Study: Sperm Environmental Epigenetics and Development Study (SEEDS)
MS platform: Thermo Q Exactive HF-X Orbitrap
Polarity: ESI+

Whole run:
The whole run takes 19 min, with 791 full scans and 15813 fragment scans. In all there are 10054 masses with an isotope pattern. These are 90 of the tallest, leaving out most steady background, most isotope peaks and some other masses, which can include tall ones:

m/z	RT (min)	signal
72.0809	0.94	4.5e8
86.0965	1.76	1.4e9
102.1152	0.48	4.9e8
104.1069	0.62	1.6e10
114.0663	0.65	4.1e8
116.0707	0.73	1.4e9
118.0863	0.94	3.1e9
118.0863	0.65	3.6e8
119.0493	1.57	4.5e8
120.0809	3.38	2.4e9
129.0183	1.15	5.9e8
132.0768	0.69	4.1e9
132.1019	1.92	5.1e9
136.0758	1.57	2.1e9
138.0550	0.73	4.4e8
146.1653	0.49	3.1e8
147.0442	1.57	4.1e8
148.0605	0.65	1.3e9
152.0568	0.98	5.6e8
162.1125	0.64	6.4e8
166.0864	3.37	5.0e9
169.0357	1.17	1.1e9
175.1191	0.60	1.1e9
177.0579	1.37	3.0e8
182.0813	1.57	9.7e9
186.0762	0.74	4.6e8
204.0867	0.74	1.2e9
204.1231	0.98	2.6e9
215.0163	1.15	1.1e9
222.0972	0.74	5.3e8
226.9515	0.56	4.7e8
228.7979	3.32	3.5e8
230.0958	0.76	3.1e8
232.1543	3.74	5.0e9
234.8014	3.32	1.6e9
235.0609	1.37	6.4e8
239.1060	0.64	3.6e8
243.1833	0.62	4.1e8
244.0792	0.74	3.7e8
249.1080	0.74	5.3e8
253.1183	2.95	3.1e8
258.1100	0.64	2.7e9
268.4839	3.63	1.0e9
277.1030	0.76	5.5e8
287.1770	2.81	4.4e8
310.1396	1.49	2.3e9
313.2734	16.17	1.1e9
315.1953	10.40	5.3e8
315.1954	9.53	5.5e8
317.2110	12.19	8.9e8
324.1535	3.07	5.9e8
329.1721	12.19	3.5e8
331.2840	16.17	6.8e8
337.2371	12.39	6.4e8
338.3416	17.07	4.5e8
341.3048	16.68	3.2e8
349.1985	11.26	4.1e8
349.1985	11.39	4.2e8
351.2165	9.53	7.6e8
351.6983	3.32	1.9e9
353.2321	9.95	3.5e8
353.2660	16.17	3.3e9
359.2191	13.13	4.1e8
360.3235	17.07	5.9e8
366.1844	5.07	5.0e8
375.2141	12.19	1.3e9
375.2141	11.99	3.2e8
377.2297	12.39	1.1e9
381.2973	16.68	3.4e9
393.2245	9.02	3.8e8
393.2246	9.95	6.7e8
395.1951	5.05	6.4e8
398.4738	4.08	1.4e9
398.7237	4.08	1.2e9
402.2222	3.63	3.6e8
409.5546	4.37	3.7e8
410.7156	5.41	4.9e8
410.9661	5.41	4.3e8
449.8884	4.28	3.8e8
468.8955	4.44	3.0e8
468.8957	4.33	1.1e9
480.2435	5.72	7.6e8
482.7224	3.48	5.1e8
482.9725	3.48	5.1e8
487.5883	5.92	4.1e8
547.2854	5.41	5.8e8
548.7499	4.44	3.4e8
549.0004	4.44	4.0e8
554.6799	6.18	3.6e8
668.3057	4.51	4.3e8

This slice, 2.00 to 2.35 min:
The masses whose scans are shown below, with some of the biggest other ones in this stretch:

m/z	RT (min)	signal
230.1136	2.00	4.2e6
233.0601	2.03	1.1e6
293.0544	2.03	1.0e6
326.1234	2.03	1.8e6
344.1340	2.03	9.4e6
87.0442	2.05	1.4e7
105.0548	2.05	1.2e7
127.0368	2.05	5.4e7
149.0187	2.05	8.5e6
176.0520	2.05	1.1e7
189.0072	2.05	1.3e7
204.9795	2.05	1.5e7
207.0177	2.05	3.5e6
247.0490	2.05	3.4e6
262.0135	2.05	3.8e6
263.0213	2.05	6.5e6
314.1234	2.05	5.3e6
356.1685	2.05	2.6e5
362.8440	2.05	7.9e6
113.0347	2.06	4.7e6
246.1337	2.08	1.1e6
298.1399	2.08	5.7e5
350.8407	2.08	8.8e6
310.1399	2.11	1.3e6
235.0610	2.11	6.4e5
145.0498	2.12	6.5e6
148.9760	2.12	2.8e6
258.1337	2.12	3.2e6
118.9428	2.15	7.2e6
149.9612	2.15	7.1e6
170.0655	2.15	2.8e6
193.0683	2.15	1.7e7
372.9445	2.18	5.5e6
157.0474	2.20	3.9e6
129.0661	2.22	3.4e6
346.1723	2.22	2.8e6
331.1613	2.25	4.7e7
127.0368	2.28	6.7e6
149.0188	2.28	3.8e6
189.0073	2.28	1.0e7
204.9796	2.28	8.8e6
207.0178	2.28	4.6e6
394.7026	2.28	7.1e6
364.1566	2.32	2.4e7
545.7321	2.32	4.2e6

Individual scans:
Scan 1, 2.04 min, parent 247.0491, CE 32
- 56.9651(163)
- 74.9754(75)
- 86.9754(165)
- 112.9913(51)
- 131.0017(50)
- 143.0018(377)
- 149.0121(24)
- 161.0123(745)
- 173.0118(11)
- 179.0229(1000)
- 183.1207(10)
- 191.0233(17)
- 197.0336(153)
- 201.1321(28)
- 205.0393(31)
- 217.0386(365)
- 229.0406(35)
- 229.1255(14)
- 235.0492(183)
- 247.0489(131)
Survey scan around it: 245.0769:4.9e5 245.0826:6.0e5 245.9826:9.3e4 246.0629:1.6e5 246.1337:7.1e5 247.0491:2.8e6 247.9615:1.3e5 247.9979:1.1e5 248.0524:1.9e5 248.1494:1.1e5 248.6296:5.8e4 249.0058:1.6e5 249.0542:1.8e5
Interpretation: Reads as metal adduct ion.

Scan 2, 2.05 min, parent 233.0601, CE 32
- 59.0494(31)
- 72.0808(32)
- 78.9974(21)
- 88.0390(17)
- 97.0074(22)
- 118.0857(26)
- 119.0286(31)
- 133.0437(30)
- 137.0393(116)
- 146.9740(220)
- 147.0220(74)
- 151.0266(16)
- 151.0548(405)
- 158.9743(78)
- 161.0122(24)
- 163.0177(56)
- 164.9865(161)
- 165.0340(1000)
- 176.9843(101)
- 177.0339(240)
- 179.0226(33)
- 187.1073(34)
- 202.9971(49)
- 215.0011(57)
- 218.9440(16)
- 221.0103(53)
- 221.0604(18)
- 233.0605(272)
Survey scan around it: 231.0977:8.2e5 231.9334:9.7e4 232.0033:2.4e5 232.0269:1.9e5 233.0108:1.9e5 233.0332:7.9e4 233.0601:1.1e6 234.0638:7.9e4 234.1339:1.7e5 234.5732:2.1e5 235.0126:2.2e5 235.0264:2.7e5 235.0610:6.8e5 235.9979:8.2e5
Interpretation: Small ions: 151.0548 C12H7+. Ranked ion formulas (unconfirmed): C16H9O2+ 0.71. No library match.

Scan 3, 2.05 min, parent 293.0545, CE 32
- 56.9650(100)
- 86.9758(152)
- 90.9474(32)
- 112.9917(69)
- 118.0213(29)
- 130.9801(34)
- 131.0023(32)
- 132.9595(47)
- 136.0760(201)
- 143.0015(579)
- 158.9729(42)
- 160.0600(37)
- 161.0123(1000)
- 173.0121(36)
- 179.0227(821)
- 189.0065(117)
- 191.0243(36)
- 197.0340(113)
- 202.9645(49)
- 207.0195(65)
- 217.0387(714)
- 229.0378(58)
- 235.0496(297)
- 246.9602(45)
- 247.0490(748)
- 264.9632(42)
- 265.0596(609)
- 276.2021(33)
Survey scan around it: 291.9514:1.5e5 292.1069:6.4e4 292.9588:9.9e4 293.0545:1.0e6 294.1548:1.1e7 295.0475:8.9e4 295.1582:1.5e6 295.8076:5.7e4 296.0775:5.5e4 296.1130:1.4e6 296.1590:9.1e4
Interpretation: Probably not a sample metabolite as such: calcium adduct ion, CaC9H17O8+. A better scan would help confirm this.

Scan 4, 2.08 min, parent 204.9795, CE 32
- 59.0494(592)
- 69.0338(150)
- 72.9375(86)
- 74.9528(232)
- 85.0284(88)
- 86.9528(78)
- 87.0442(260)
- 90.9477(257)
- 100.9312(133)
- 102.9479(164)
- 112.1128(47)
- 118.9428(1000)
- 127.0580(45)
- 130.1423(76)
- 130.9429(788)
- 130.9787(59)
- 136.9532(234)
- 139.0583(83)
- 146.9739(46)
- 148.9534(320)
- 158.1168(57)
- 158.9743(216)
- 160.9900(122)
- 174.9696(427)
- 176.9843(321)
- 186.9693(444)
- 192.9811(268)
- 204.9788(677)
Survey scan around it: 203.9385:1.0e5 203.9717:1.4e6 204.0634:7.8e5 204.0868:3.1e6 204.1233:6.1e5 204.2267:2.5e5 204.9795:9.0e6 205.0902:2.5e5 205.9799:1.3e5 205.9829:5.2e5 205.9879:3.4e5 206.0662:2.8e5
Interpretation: Reads as inorganic or metal-containing ion.

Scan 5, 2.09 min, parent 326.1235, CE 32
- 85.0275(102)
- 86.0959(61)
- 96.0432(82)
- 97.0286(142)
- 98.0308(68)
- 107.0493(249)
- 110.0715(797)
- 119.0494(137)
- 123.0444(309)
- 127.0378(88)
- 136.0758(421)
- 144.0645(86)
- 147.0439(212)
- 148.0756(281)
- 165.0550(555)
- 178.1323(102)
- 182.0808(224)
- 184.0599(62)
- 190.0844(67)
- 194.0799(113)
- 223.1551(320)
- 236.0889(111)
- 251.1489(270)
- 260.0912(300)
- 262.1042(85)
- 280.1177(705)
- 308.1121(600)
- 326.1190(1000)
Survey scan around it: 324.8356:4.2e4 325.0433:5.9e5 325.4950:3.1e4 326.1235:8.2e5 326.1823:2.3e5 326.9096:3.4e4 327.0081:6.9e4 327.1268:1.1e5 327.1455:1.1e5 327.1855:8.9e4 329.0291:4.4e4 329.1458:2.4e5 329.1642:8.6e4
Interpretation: Mass differences fit H2O to 308.1121, CH2O2 to 280.1177, C8H13NO5 to 123.0444. Small ions: 136.0758 C8H10NO+, 123.0444 C7H7O2+, 110.0715 C5H8N3+, 107.0493 C7H7O+, 97.0286 C5H5O2+. No formula scored well. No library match.

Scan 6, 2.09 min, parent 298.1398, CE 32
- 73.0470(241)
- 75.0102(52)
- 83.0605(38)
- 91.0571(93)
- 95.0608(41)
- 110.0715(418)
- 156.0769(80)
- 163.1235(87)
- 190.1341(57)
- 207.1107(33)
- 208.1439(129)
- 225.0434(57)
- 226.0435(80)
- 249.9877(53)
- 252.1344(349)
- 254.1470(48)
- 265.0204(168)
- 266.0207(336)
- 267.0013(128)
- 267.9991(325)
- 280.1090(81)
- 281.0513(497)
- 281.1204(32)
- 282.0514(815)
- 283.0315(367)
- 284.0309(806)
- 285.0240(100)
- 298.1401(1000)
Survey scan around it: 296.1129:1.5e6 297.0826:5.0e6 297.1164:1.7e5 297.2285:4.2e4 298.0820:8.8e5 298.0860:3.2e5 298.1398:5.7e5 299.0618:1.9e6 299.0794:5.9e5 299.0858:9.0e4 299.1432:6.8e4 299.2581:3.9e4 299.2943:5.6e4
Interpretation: Mass differences fit CH2O2 to 252.1344. Small ions: 163.1235 C10H15N2+, 156.0769 C6H10N3O2+, 110.0715 C5H8N3+, 95.0608 C5H7N2+. No formula scored well. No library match. The spectrum may be mixed.

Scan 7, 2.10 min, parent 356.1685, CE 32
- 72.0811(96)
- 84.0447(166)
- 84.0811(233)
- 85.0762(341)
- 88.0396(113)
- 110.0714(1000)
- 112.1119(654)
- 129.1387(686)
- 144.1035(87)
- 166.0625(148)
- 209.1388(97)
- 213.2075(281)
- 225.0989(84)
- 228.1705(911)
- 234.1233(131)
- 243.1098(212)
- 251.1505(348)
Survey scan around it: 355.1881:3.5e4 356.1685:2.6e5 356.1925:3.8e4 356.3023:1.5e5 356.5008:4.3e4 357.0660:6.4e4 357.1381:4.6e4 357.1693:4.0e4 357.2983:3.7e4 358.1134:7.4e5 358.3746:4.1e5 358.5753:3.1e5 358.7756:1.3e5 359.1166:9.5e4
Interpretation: Small ions: 129.1387 C7H17N2+, 112.1119 C7H14N+, 110.0714 C5H8N3+, 88.0396 C3H6NO2+, 85.0762 C4H9N2+, 84.0811 C5H10N+, 84.0447 C4H6NO+, 72.0811 C4H10N+. No formula scored well. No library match.

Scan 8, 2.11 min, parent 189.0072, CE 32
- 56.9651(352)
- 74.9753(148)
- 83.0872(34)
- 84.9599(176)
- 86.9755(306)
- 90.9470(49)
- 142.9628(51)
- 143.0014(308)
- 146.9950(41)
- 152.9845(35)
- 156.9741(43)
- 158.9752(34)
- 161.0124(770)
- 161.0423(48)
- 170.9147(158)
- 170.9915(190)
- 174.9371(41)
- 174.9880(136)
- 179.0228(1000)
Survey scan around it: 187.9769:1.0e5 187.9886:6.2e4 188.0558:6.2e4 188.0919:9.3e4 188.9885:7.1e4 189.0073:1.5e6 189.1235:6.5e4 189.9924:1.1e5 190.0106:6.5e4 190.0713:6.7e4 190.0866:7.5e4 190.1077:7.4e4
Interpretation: Probably not a sample metabolite as such: calcium adduct ion, CaC5H9O5+.

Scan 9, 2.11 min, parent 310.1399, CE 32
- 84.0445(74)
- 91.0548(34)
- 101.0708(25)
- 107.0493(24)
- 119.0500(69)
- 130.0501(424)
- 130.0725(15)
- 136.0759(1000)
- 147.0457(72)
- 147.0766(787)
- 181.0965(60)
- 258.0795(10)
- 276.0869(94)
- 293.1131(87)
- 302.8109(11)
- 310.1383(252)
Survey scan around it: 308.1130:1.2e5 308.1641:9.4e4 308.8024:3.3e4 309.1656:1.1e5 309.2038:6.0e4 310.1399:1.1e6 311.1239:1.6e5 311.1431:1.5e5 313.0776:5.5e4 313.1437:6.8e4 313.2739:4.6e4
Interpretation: Likely tyrosylglutamine, NC(=O)CCC(NC(=O)C(N)Cc1ccc(O)cc1)C(=O)O or a close isomer (C14H19N3O5, [M+H]+).
Peak assignments: 84.0445: C4H6NO+; 119.0500: C8H7O+; 130.0501: C5H8NO3+; 136.0759: C8H10NO+; 147.0766: C5H11N2O3+; 181.0965: C9H13N2O2+; 293.1131: C14H17N2O5+; 310.1383: precursor

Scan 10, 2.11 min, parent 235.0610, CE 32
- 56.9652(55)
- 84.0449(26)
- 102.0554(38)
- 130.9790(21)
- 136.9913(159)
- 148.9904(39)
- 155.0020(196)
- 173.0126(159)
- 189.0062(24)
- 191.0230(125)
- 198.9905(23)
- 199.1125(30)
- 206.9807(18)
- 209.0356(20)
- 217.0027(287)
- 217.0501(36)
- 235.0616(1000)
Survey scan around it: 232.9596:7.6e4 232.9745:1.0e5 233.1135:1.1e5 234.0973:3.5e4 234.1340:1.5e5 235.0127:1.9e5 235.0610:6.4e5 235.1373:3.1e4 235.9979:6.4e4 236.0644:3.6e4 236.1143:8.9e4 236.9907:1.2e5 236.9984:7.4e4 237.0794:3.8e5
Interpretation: Probably not a sample metabolite as such: iron adduct ion, FeC6H17N3O3+. A better scan would help confirm this.

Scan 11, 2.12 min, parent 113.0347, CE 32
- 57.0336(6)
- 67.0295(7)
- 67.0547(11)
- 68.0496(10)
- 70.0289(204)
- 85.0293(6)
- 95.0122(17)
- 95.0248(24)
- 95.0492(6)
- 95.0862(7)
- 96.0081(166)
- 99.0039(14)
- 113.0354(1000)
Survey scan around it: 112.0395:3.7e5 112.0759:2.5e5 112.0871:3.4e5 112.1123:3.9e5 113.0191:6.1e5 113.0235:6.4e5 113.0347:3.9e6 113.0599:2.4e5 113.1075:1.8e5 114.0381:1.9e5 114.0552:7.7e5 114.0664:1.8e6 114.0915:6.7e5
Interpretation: Likely Uracil, O=c1cc[nH]c(=O)[nH]1 or a close isomer (C4H4N2O2, [M+H]+).
Peak assignments: 70.0289: C3H4NO+; 95.0248: C4H3N2O+; 96.0081: C4H2NO2+; 113.0354: precursor
Ranked candidates for C4H4N2O2 [M+H]+: Uracil, O=c1cc[nH]c(=O)[nH]1, p=43%; not listed, p=57%

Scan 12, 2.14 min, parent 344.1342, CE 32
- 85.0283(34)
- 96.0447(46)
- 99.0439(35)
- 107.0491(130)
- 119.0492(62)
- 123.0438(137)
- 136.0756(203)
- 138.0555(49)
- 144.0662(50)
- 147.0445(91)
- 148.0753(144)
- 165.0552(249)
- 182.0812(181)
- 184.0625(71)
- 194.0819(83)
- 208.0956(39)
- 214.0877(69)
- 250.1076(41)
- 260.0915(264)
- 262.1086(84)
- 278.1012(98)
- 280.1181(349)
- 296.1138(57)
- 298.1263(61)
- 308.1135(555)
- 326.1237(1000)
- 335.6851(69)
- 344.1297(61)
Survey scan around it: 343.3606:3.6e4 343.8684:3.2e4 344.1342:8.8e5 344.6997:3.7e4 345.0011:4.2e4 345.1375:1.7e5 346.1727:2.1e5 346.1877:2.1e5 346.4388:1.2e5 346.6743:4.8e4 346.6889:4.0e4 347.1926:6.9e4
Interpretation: Ion C15H22NO8+, likely [M+H]+ of C15H21NO8; structure open. Class: Carboxylic acids and derivatives.
Peak assignments: 96.0447: C5H6NO+; 107.0491: C7H7O+; 119.0492: C8H7O+; 123.0438: C7H7O2+; 136.0756: C8H10NO+; 138.0555: C7H8NO2+; 144.0662: C6H10NO3+; 147.0445: C9H7O2+; 148.0753: C9H10NO+; 165.0552: C9H9O3+; 182.0812: C9H12NO3+; 194.0819: C10H12NO3+; 250.1076: C13H16NO4+; 260.0915: C14H14NO4+; 262.1086: C14H16NO4+; 280.1181: C14H18NO5+; 296.1138: C14H18NO6+; 308.1135: C15H18NO6+; 326.1237: C15H20NO7+
Ranked candidates for C15H21NO8 [M+H]+: N-(1-deoxy-fructopyranos-1-yl)-tyrosine betaine, O=C(O)C(Cc1ccc(O)cc1)NCC1(O)OCC(O)C(O)C1O, p=18%; N-Fructosyl tyrosine, O=C(O)C(Cc1ccc(O)cc1)NCC1(O)OC(CO)C(O)C1O, p=17%; O=C(O)C(Cc1ccc(O)cc1)NCC(=O)C(O)C(O)C(O)CO, p=3%; not listed, p=62%

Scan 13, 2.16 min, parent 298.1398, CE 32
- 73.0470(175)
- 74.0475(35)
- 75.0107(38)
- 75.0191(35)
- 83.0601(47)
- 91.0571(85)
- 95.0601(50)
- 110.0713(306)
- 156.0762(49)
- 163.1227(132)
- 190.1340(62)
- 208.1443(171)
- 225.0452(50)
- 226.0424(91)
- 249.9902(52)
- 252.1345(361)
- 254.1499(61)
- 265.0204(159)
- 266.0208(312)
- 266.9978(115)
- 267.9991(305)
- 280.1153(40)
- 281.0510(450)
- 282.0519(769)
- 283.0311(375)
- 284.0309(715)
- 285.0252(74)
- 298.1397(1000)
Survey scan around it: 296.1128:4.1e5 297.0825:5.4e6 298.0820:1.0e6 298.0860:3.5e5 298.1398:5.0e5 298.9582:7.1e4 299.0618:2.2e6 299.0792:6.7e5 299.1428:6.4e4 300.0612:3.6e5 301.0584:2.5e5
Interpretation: Ion formula probably C13H20N3O5+. Another ion of the same compound would help confirm this. Much of the strong signal is not assigned to this ion. The spectrum may be mixed.

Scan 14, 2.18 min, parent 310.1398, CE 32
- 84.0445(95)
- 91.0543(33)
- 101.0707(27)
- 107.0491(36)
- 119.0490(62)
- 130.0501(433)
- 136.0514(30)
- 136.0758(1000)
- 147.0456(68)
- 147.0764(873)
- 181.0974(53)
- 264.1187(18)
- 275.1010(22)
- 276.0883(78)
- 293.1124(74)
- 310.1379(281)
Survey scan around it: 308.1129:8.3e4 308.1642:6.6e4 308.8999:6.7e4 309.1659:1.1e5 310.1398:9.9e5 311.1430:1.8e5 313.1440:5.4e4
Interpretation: Likely tyrosylglutamine, NC(=O)CCC(NC(=O)C(N)Cc1ccc(O)cc1)C(=O)O or a close isomer (C14H19N3O5, [M+H]+).
Peak assignments: 84.0445: C4H6NO+; 119.0490: C8H7O+; 130.0501: C5H8NO3+; 136.0758: C8H10NO+; 147.0764: C5H11N2O3+; 181.0974: C9H13N2O2+; 310.1379: precursor

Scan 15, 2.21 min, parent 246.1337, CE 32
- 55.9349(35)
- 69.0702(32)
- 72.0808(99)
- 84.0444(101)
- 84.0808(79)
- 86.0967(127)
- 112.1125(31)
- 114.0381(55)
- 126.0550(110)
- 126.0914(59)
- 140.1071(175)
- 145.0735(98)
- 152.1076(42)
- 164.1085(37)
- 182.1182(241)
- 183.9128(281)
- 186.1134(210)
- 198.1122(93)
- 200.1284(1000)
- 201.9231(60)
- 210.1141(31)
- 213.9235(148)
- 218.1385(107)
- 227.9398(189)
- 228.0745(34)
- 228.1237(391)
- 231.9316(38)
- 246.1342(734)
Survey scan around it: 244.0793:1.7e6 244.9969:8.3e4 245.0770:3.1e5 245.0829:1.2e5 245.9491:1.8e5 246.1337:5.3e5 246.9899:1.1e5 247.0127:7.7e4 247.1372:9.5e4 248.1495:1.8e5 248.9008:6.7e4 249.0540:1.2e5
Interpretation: Ion formula C11H20NO5+; adduct and structure open.
Peak assignments: 72.0808: C4H10N+; 84.0444: C4H6NO+; 84.0808: C5H10N+; 86.0967: C5H12N+; 126.0550: C6H8NO2+; 126.0914: C7H12NO+; 140.1071: C8H14NO+; 152.1076: C9H14NO+; 182.1182: C10H16NO2+; 186.1134: C9H16NO3+; 198.1122: C10H16NO3+; 200.1284: C10H18NO3+; 218.1385: C10H20NO4+; 228.1237: C11H18NO4+; 246.1342: precursor

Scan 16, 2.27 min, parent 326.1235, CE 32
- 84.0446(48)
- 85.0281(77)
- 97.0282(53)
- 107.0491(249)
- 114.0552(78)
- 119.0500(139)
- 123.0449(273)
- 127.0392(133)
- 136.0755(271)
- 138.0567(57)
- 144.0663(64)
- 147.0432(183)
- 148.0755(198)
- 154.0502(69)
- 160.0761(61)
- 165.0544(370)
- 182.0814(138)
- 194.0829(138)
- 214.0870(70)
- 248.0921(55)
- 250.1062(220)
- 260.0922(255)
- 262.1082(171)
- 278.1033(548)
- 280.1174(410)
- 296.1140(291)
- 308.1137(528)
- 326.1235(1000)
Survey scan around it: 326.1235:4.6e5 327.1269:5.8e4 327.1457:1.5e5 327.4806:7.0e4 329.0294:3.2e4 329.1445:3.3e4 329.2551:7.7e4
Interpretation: Comes out with scan 12, and the two masses fit one molecule, C15H21NO8, as [M+H]+ there and [M+H-H2O]+ here. That would make the ion C15H20NO7+.
Peak assignments: 84.0446: C4H6NO+; 85.0281: C4H5O2+; 97.0282: C5H5O2+; 107.0491: C7H7O+; 114.0552: C5H8NO2+; 119.0500: C8H7O+; 123.0449: C7H7O2+; 127.0392: C6H7O3+; 136.0755: C8H10NO+; 144.0663: C6H10NO3+; 148.0755: C9H10NO+; 154.0502: C7H8NO3+; 160.0761: C10H10NO+; 165.0544: C9H9O3+; 182.0814: C9H12NO3+; 214.0870: C13H12NO2+; 248.0921: C13H14NO4+; 260.0922: C14H14NO4+; 262.1082: C14H16NO4+; 278.1033: C14H16NO5+; 280.1174: C14H18NO5+; 296.1140: C14H18NO6+; 308.1137: C15H18NO6+; 326.1235: precursor

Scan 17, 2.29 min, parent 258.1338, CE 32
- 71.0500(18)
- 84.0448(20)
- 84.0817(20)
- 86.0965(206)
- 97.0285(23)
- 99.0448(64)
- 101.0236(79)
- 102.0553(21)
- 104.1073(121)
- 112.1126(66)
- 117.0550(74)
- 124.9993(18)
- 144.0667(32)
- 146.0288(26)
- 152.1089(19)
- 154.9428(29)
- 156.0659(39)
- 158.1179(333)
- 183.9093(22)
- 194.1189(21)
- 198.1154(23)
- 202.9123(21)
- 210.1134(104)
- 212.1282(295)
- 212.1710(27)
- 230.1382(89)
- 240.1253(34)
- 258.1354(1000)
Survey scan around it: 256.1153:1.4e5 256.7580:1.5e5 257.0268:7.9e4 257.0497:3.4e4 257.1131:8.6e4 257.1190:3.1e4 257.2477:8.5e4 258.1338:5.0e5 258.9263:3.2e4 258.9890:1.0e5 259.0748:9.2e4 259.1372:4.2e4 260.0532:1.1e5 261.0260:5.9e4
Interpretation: Ion formula C12H20NO5+; adduct and structure open.
Peak assignments: 71.0500: C4H7O+; 84.0448: C4H6NO+; 84.0817: C5H10N+; 86.0965: C5H12N+; 97.0285: C5H5O2+; 99.0448: C5H7O2+; 101.0236: C4H5O3+; 102.0553: C4H8NO2+; 104.1073: C5H14NO+; 112.1126: C7H14N+; 117.0550: C5H9O3+; 144.0667: C6H10NO3+; 156.0659: C7H10NO3+; 158.1179: C8H16NO2+; 210.1134: C11H16NO3+; 212.1282: C11H18NO3+; 230.1382: C11H20NO4+; 258.1354: precursor

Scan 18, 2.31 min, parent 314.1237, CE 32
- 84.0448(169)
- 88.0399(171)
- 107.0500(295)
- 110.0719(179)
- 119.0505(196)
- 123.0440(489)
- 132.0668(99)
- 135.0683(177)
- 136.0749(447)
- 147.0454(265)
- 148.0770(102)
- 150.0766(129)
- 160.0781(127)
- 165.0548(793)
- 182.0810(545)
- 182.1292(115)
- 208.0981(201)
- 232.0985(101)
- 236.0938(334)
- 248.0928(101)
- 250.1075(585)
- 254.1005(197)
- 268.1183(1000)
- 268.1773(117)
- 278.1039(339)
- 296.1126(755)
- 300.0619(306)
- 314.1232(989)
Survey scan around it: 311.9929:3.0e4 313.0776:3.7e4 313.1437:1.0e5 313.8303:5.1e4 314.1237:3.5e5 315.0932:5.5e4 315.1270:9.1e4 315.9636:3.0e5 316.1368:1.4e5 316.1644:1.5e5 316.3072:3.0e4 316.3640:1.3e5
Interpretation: Ion C14H20NO7+, likely [M+H]+ of C14H19NO7; structure open.
Peak assignments: 84.0448: C4H6NO+; 88.0399: C3H6NO2+; 107.0500: C7H7O+; 123.0440: C7H7O2+; 135.0683: C8H9NO+•; 136.0749: C8H10NO+; 150.0766: C5H12NO4+; 165.0548: C9H9O3+; 182.0810: C9H12NO3+; 248.0928: C13H14NO4+; 250.1075: C13H16NO4+; 268.1183: C13H18NO5+; 296.1126: C14H18NO6+; 314.1232: precursor
Ranked candidates for C14H19NO7 [M+H]+: O=C(O)C(Cc1ccc(O)cc1)NCC(=O)C(O)C(O)CO (in silico), p=19%; O=C(O)C(Cc1ccc(O)cc1)NC(CC(O)CO)C(=O)O (in silico), p=3%; not listed, p=78%

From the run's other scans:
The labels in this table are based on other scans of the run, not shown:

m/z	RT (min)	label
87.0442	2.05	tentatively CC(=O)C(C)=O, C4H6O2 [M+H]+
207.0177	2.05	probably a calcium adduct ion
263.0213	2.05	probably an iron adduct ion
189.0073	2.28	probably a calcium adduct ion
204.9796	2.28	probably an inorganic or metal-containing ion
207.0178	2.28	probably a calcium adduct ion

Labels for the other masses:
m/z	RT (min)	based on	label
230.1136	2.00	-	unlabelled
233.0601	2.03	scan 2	unlabelled
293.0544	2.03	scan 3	probably a calcium adduct ion
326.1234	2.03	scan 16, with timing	probably [M+H-H2O]+ of the molecule that gives 344.1340 (C15H21NO8)
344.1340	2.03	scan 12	probably C15H21NO8 [M+H]+
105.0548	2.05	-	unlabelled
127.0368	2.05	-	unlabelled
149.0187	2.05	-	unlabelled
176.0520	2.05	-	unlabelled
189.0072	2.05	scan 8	probably a calcium adduct ion
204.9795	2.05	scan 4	probably an inorganic or metal-containing ion
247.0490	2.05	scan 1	probably a metal adduct ion
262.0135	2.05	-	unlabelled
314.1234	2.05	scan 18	probably C14H19NO7 [M+H]+
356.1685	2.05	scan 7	unlabelled
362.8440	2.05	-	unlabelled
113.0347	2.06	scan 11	likely Uracil or an isomer, C4H4N2O2 [M+H]+
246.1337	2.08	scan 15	C11H20NO5+
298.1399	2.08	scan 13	tentatively C13H20N3O5+ (the spectrum may be mixed)
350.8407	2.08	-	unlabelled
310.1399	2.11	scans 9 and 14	likely tyrosylglutamine or an isomer, C14H19N3O5 [M+H]+
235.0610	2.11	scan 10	probably an iron adduct ion
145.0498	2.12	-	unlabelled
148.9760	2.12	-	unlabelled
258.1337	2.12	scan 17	C12H20NO5+
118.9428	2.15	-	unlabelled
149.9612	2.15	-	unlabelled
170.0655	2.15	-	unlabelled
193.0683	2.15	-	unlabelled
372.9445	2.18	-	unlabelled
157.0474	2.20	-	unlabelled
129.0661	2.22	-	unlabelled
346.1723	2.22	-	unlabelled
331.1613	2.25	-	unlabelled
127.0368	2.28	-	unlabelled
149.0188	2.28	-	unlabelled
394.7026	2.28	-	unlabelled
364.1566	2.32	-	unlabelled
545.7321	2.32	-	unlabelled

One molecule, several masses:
- At 2.03 min, 2 masses probably come from one molecule, C15H21NO8: 344.1340 [M+H]+ and 326.1234 [M+H-H2O]+.